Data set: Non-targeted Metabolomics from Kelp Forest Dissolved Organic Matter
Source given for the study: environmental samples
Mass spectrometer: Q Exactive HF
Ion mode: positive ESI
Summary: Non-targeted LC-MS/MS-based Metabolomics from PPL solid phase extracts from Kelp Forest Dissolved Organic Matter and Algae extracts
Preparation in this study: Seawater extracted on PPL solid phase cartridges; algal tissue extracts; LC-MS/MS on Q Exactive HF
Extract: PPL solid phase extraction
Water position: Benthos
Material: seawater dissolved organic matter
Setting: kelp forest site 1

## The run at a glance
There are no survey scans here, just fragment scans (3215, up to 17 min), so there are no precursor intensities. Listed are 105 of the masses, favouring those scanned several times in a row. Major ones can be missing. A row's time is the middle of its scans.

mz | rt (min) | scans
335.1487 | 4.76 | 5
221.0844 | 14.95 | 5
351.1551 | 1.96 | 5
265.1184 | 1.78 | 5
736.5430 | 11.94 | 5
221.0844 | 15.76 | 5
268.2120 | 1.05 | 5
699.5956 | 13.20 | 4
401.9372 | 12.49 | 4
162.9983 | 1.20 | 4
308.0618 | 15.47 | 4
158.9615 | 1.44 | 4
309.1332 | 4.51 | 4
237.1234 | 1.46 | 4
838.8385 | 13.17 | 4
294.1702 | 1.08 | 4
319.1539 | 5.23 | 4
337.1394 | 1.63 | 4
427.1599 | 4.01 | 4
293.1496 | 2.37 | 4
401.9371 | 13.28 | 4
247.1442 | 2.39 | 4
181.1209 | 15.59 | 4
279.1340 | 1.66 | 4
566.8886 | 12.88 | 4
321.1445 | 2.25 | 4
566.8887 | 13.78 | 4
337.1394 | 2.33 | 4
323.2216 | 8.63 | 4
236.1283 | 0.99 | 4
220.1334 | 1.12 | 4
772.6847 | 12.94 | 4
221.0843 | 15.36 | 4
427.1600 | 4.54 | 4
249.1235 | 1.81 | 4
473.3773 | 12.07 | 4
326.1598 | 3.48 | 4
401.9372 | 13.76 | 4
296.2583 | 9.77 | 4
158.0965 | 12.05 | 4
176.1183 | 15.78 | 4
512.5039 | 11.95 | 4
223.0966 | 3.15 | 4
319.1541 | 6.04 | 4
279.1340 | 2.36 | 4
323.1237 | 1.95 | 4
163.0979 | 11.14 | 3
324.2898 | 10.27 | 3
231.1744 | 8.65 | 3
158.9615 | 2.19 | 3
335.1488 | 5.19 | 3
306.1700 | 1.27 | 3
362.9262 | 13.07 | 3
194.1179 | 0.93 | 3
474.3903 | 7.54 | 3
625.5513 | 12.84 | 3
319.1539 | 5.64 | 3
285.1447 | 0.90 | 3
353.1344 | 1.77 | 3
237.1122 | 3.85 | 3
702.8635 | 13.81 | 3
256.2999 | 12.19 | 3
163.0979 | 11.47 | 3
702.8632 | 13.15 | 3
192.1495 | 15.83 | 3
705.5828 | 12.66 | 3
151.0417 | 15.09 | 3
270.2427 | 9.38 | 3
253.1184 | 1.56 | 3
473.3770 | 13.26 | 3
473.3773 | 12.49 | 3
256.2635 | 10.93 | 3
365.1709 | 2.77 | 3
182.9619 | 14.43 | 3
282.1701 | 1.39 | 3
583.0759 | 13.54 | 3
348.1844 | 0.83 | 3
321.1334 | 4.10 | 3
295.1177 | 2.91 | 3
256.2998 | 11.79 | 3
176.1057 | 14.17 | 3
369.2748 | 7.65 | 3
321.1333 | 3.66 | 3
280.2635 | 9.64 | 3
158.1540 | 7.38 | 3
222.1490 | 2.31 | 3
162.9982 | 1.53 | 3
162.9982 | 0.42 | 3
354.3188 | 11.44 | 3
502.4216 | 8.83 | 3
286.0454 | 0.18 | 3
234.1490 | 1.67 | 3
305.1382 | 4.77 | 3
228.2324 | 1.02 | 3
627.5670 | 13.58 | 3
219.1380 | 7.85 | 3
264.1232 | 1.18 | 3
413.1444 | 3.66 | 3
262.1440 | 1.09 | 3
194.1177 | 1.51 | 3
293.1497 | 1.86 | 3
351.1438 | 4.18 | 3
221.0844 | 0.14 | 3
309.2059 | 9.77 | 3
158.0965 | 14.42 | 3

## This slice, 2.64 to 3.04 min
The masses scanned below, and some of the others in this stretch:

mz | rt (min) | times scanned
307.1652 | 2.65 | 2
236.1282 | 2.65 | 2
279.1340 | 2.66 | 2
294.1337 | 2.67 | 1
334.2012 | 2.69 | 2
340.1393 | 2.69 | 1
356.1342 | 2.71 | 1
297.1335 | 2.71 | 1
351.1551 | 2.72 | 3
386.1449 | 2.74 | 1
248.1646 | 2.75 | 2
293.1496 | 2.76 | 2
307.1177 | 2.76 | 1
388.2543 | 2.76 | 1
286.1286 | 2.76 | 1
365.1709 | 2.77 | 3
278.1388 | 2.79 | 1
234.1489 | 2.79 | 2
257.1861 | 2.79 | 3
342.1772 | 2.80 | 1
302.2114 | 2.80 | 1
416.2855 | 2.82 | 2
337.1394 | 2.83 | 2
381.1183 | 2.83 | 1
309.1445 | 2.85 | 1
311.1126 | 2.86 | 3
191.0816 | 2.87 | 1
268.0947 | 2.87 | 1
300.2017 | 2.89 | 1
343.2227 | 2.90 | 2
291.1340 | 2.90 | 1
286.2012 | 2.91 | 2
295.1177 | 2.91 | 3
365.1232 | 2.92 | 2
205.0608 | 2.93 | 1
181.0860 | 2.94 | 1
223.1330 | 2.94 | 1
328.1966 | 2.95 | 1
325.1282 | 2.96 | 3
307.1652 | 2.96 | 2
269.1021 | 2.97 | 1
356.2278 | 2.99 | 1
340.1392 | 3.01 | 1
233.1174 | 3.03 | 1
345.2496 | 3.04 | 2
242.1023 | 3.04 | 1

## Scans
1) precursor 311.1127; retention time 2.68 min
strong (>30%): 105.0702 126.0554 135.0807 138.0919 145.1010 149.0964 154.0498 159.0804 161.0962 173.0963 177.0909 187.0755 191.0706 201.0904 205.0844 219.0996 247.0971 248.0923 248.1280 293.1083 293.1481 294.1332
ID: C15H19O7+; most likely C15H18O7 as [M+H]+. No structure assigned. (p = 0.80).
Fragment ions: 247.0971 = C14H15O4+ (CH2O2 + H2O lost); 191.0706 = C11H11O3+; 187.0755 = C12H11O2+; 177.0909 = C11H13O2+; 173.0963 = C12H13O+; 161.0962 = C11H13O+; 159.0804 = C11H11O+; 149.0964 = C10H13O+; 145.1010 = C11H13+; 135.0807 = C9H11O+; 105.0702 = C8H9+

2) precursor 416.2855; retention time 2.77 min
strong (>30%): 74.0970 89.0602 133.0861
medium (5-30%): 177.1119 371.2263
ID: Best ion formula, uncertain: C18H42NO9+. (p = 0.57).
Fragment ions: 177.1119 = C8H17O4+; 133.0861 = C6H13O3+; 89.0602 = C4H9O2+

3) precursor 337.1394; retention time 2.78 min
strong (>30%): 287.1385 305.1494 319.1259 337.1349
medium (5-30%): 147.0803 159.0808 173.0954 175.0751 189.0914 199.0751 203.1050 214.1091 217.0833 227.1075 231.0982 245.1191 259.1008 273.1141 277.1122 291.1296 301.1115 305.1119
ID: Formula: undetermined. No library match.

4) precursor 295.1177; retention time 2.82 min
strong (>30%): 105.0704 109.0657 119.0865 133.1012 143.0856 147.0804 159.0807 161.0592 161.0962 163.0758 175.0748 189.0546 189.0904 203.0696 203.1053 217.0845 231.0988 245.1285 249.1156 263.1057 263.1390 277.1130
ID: Neutral losses: C5H8O4 to 163.0758, C6H8O6 to 119.0865. Low-mass fragments fit 161.0962 C11H13O+, 143.0856 C11H11+, 133.1012 C10H13+, 105.0704 C8H9+. Formula: undetermined. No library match.

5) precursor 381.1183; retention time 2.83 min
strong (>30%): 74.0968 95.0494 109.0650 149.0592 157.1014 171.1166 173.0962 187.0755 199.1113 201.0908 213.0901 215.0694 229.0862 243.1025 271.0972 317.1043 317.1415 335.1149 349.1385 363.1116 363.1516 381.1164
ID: Best ion formula, uncertain: C18H21O9+. (p = 0.60).
Fragment ions: 381.1164 = precursor; 271.0972 = C16H15O4+; 243.1025 = C15H15O3+; 229.0862 = C14H13O3+; 201.0908 = C13H13O2+; 187.0755 = C12H11O2+; 173.0962 = C12H13O+; 171.1166 = C13H15+; 157.1014 = C12H13+; 149.0592 = C9H9O2+; 109.0650 = C7H9O+; 95.0494 = C6H7O+
Chance of each structure for C18H20O9 [M+H]+: CC12C(=O)OC3C1C(C)(C1=CC(=O)OC(C(O)CO)C14OC34)C1OC1C2O, p=14%; not listed, p=86%

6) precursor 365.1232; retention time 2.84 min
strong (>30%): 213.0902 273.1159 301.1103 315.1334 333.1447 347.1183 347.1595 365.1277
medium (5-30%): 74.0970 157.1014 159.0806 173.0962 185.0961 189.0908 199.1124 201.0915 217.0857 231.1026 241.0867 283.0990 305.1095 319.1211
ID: C18H21O8+; most likely C18H20O8 as [M+H]+. No structure assigned.

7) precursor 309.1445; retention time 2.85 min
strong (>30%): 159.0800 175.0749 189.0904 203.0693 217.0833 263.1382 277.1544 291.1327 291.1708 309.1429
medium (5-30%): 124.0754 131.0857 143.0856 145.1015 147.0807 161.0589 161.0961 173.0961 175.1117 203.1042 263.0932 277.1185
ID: Neutral losses: CH4O to 277.1185. Low-mass fragments fit 173.0961 C12H13O+, 161.0961 C11H13O+, 145.1015 C11H13+, 143.0856 C11H11+, 131.0857 C10H11+. Formula: undetermined. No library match.

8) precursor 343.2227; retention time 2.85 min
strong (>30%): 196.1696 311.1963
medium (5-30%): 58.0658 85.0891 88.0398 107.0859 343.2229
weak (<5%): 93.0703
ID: Best ion formula, uncertain: C17H31N2O5+. Another ion of the same compound would help confirm this. (p = 0.69).
Fragment ions: 343.2229 = precursor; 196.1696 = C12H22NO+; 107.0859 = C8H11+; 93.0703 = C7H9+; 88.0398 = C3H6NO2+; 58.0658 = C3H8N+

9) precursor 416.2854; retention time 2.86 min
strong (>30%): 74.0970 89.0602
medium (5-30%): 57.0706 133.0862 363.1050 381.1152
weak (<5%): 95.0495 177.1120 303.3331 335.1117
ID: Best ion formula, uncertain: C18H42NO9+. (p = 0.50).
Fragment ions: 177.1120 = C8H17O4+; 133.0862 = C6H13O3+; 95.0495 = C6H7O+; 89.0602 = C4H9O2+; 57.0706 = C4H9+

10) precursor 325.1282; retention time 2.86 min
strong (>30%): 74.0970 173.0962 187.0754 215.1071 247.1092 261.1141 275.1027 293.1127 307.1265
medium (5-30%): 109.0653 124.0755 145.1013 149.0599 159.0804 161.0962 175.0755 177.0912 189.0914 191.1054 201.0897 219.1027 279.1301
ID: Neutral losses: CH2O2 + H2O to 261.1141. Low-mass fragments fit 173.0962 C12H13O+, 161.0962 C11H13O+, 145.1013 C11H13+, 109.0653 C7H9O+, 74.0970 C4H12N+. Formula: undetermined. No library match.

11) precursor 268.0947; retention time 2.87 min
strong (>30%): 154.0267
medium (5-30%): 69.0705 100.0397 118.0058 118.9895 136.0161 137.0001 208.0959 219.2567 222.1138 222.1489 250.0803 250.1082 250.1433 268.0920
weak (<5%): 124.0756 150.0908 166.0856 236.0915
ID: Probably not a sample metabolite as such: calcium adduct ion, CaC7H20N2O6+. (p = 0.55)

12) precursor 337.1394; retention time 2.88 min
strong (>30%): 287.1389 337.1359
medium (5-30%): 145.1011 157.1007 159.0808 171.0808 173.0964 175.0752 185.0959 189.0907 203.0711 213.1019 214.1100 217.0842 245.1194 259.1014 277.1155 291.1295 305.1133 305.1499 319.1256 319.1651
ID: Best ion formula, uncertain: C16H21N2O6+. A better scan would help confirm this.

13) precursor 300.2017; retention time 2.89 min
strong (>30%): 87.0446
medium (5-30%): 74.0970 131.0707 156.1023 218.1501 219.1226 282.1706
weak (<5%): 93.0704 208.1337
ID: Low-mass fragments fit 87.0446 C4H7O2+, 74.0970 C4H12N+. Formula: undetermined. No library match.

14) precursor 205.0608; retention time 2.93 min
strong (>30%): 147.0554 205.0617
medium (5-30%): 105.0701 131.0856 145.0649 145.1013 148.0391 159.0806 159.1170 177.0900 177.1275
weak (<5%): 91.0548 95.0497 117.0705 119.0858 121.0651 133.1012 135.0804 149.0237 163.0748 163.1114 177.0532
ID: Low-mass fragments fit 147.0554 C8H7N2O+, 121.0651 C8H9O+, 105.0701 C8H9+, 95.0497 C6H7O+, 91.0548 C7H7+. Formula: undetermined. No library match.

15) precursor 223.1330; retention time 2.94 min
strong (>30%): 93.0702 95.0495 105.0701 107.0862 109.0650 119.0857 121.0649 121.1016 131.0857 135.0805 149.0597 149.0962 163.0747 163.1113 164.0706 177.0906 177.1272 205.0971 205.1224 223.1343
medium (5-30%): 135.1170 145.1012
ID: Ion formula C13H19O3+; adduct and structure open. (p = 0.99).
Fragment ions: 223.1343 = precursor; 205.1224 = C13H17O2+ (H2O lost); 177.1272 = C12H17O+ (CH2O2 lost); 177.0906 = C11H13O2+ (C2H6O lost); 163.1113 = C11H15O+ (C2H4O2 lost); 149.0962 = C10H13O+ (C3H6O2 lost); 149.0597 = C9H9O2+ (C4H10O lost); 145.1012 = C11H13+ (C2H6O3 lost); 135.1170 = C10H15+ (C3H4O3 lost); 135.0805 = C9H11O+ (C4H8O2 lost); 131.0857 = C10H11+ (C3H8O3 lost); 121.1016 = C9H13+; 121.0649 = C8H9O+; 119.0857 = C9H11+; 109.0650 = C7H9O+; 107.0862 = C8H11+; 105.0701 = C8H9+; 95.0495 = C6H7O+; 93.0702 = C7H9+

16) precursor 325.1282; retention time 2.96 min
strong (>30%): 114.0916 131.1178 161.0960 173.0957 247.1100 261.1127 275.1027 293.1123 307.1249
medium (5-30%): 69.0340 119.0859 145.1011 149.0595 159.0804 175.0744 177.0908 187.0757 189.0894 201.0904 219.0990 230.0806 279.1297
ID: Neutral losses: CH2O2 + H2O to 261.1127. Low-mass fragments fit 131.1178 C6H15N2O+, 119.0859 C9H11+, 114.0916 C6H12NO+, 69.0340 C4H5O+. Formula: undetermined. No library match.

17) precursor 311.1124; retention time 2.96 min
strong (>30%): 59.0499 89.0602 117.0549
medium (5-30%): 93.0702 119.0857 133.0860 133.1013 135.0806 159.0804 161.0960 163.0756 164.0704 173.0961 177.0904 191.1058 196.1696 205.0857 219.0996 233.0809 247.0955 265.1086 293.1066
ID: C15H19O7+; most likely C15H18O7 as [M+H]+. No structure assigned. (p = 0.80).
Fragment ions: 265.1086 = C14H17O5+ (CH2O2 lost); 233.0809 = C13H13O4+ (C2H6O3 lost); 205.0857 = C12H13O3+; 173.0961 = C12H13O+; 163.0756 = C10H11O2+; 161.0960 = C11H13O+; 159.0804 = C11H11O+; 135.0806 = C9H11O+; 133.1013 = C10H13+; 133.0860 = C6H13O3+; 119.0857 = C9H11+; 117.0549 = C5H9O3+; 93.0702 = C7H9+; 89.0602 = C4H9O2+; 59.0499 = C3H7O+

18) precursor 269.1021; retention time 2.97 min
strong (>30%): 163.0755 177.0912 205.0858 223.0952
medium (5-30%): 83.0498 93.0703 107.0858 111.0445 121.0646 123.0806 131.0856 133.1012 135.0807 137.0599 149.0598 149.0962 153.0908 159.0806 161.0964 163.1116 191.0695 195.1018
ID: C13H17O6+; most likely C13H16O6 as [M+H]+. No structure assigned. (p = 0.85).
Fragment ions: 205.0858 = C12H13O3+ (CH2O2 + H2O lost); 195.1018 = C11H15O3+ (C2H2O3 lost); 177.0912 = C11H13O2+ (C2H4O4 lost); 163.1116 = C11H15O+; 163.0755 = C10H11O2+; 161.0964 = C11H13O+; 159.0806 = C11H11O+; 153.0908 = C9H13O2+; 149.0962 = C10H13O+; 149.0598 = C9H9O2+; 137.0599 = C8H9O2+; 135.0807 = C9H11O+; 133.1012 = C10H13+; 131.0856 = C10H11+; 123.0806 = C8H11O+; 121.0646 = C8H9O+; 111.0445 = C6H7O2+; 107.0858 = C8H11+; 93.0703 = C7H9+; 83.0498 = C5H7O+

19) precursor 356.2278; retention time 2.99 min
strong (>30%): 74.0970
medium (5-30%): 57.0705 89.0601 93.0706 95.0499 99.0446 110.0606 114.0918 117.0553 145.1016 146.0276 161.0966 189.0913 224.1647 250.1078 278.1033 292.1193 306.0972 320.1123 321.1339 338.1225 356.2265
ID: Ranked ion formulas (unconfirmed): C15H34NO8+ 0.50. Under C15H34NO8+: peaks explained: 224.1647 C13H22NO2+, 189.0913 C12H13O2+, 161.0966 C11H13O+, 145.1016 C11H13+, 117.0553 C5H9O3+, 99.0446 C5H7O2+, 95.0499 C6H7O+, 93.0706 C7H9+, 89.0601 C4H9O2+, 57.0705 C4H9+. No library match.

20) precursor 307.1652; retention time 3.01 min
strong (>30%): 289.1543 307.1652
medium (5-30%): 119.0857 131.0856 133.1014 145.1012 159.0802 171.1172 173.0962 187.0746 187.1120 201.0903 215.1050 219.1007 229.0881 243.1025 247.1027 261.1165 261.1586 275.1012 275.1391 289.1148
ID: C16H23N2O4+; most likely C16H22N2O4 as [M+H]+. No structure assigned. A better scan would help confirm this. (p = 0.70).
Fragment ions: 307.1652 = precursor; 275.1391 = C15H19N2O3+ (CH4O lost); 243.1025 = C15H15O3+; 187.1120 = C13H15O+; 173.0962 = C12H13O+; 171.1172 = C13H15+; 159.0802 = C11H11O+; 145.1012 = C11H13+; 133.1014 = C10H13+; 131.0856 = C10H11+; 119.0857 = C9H11+

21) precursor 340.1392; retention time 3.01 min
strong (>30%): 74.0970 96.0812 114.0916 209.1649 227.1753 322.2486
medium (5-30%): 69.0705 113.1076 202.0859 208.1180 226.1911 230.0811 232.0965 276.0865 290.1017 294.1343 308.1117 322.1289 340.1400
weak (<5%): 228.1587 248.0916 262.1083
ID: Best ion formula, uncertain: C16H22NO7+. A better scan would help confirm this. Some main peaks are unassigned, so the spectrum may be mixed.

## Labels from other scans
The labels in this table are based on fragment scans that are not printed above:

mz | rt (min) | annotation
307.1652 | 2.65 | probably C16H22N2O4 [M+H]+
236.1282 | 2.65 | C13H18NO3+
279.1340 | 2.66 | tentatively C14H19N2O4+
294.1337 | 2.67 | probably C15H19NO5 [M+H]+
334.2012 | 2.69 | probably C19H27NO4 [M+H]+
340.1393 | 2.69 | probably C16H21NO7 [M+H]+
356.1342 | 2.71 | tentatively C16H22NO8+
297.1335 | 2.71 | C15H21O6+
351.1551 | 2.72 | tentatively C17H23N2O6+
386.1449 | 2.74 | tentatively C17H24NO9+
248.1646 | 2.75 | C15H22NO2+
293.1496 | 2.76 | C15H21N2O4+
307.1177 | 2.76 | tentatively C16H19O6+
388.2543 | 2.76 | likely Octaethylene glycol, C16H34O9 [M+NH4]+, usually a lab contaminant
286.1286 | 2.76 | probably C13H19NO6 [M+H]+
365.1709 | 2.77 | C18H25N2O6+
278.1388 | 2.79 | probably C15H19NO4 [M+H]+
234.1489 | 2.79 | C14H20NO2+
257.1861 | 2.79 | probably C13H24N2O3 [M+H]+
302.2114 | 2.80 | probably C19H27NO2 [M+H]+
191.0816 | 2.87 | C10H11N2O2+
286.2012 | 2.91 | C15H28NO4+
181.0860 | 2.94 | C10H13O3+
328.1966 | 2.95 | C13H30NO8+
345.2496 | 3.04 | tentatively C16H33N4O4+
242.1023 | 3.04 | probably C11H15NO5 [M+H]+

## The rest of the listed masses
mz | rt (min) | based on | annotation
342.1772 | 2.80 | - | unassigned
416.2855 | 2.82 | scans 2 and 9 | tentatively C18H42NO9+, in a PEG-type series, so probably a contaminant
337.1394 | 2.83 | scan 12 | tentatively C16H21N2O6+
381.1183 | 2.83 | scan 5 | tentatively C18H21O9+
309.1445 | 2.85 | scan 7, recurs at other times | unassigned (perhaps background, or a peak's tail)
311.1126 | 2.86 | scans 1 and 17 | probably C15H18O7 [M+H]+
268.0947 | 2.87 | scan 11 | probably a calcium adduct ion
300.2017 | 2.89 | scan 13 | unassigned
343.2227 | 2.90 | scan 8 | tentatively C17H31N2O5+
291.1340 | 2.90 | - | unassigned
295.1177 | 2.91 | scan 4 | unassigned
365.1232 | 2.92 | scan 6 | probably C18H20O8 [M+H]+
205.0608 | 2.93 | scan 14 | unassigned
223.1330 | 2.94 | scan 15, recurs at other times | C13H19O3+ (perhaps background, or a peak's tail)
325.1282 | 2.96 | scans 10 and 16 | unassigned
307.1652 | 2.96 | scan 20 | probably C16H22N2O4 [M+H]+
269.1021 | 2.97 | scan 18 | probably C13H16O6 [M+H]+
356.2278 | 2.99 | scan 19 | unassigned
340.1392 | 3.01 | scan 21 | tentatively C16H22NO7+ (the spectrum may be mixed)
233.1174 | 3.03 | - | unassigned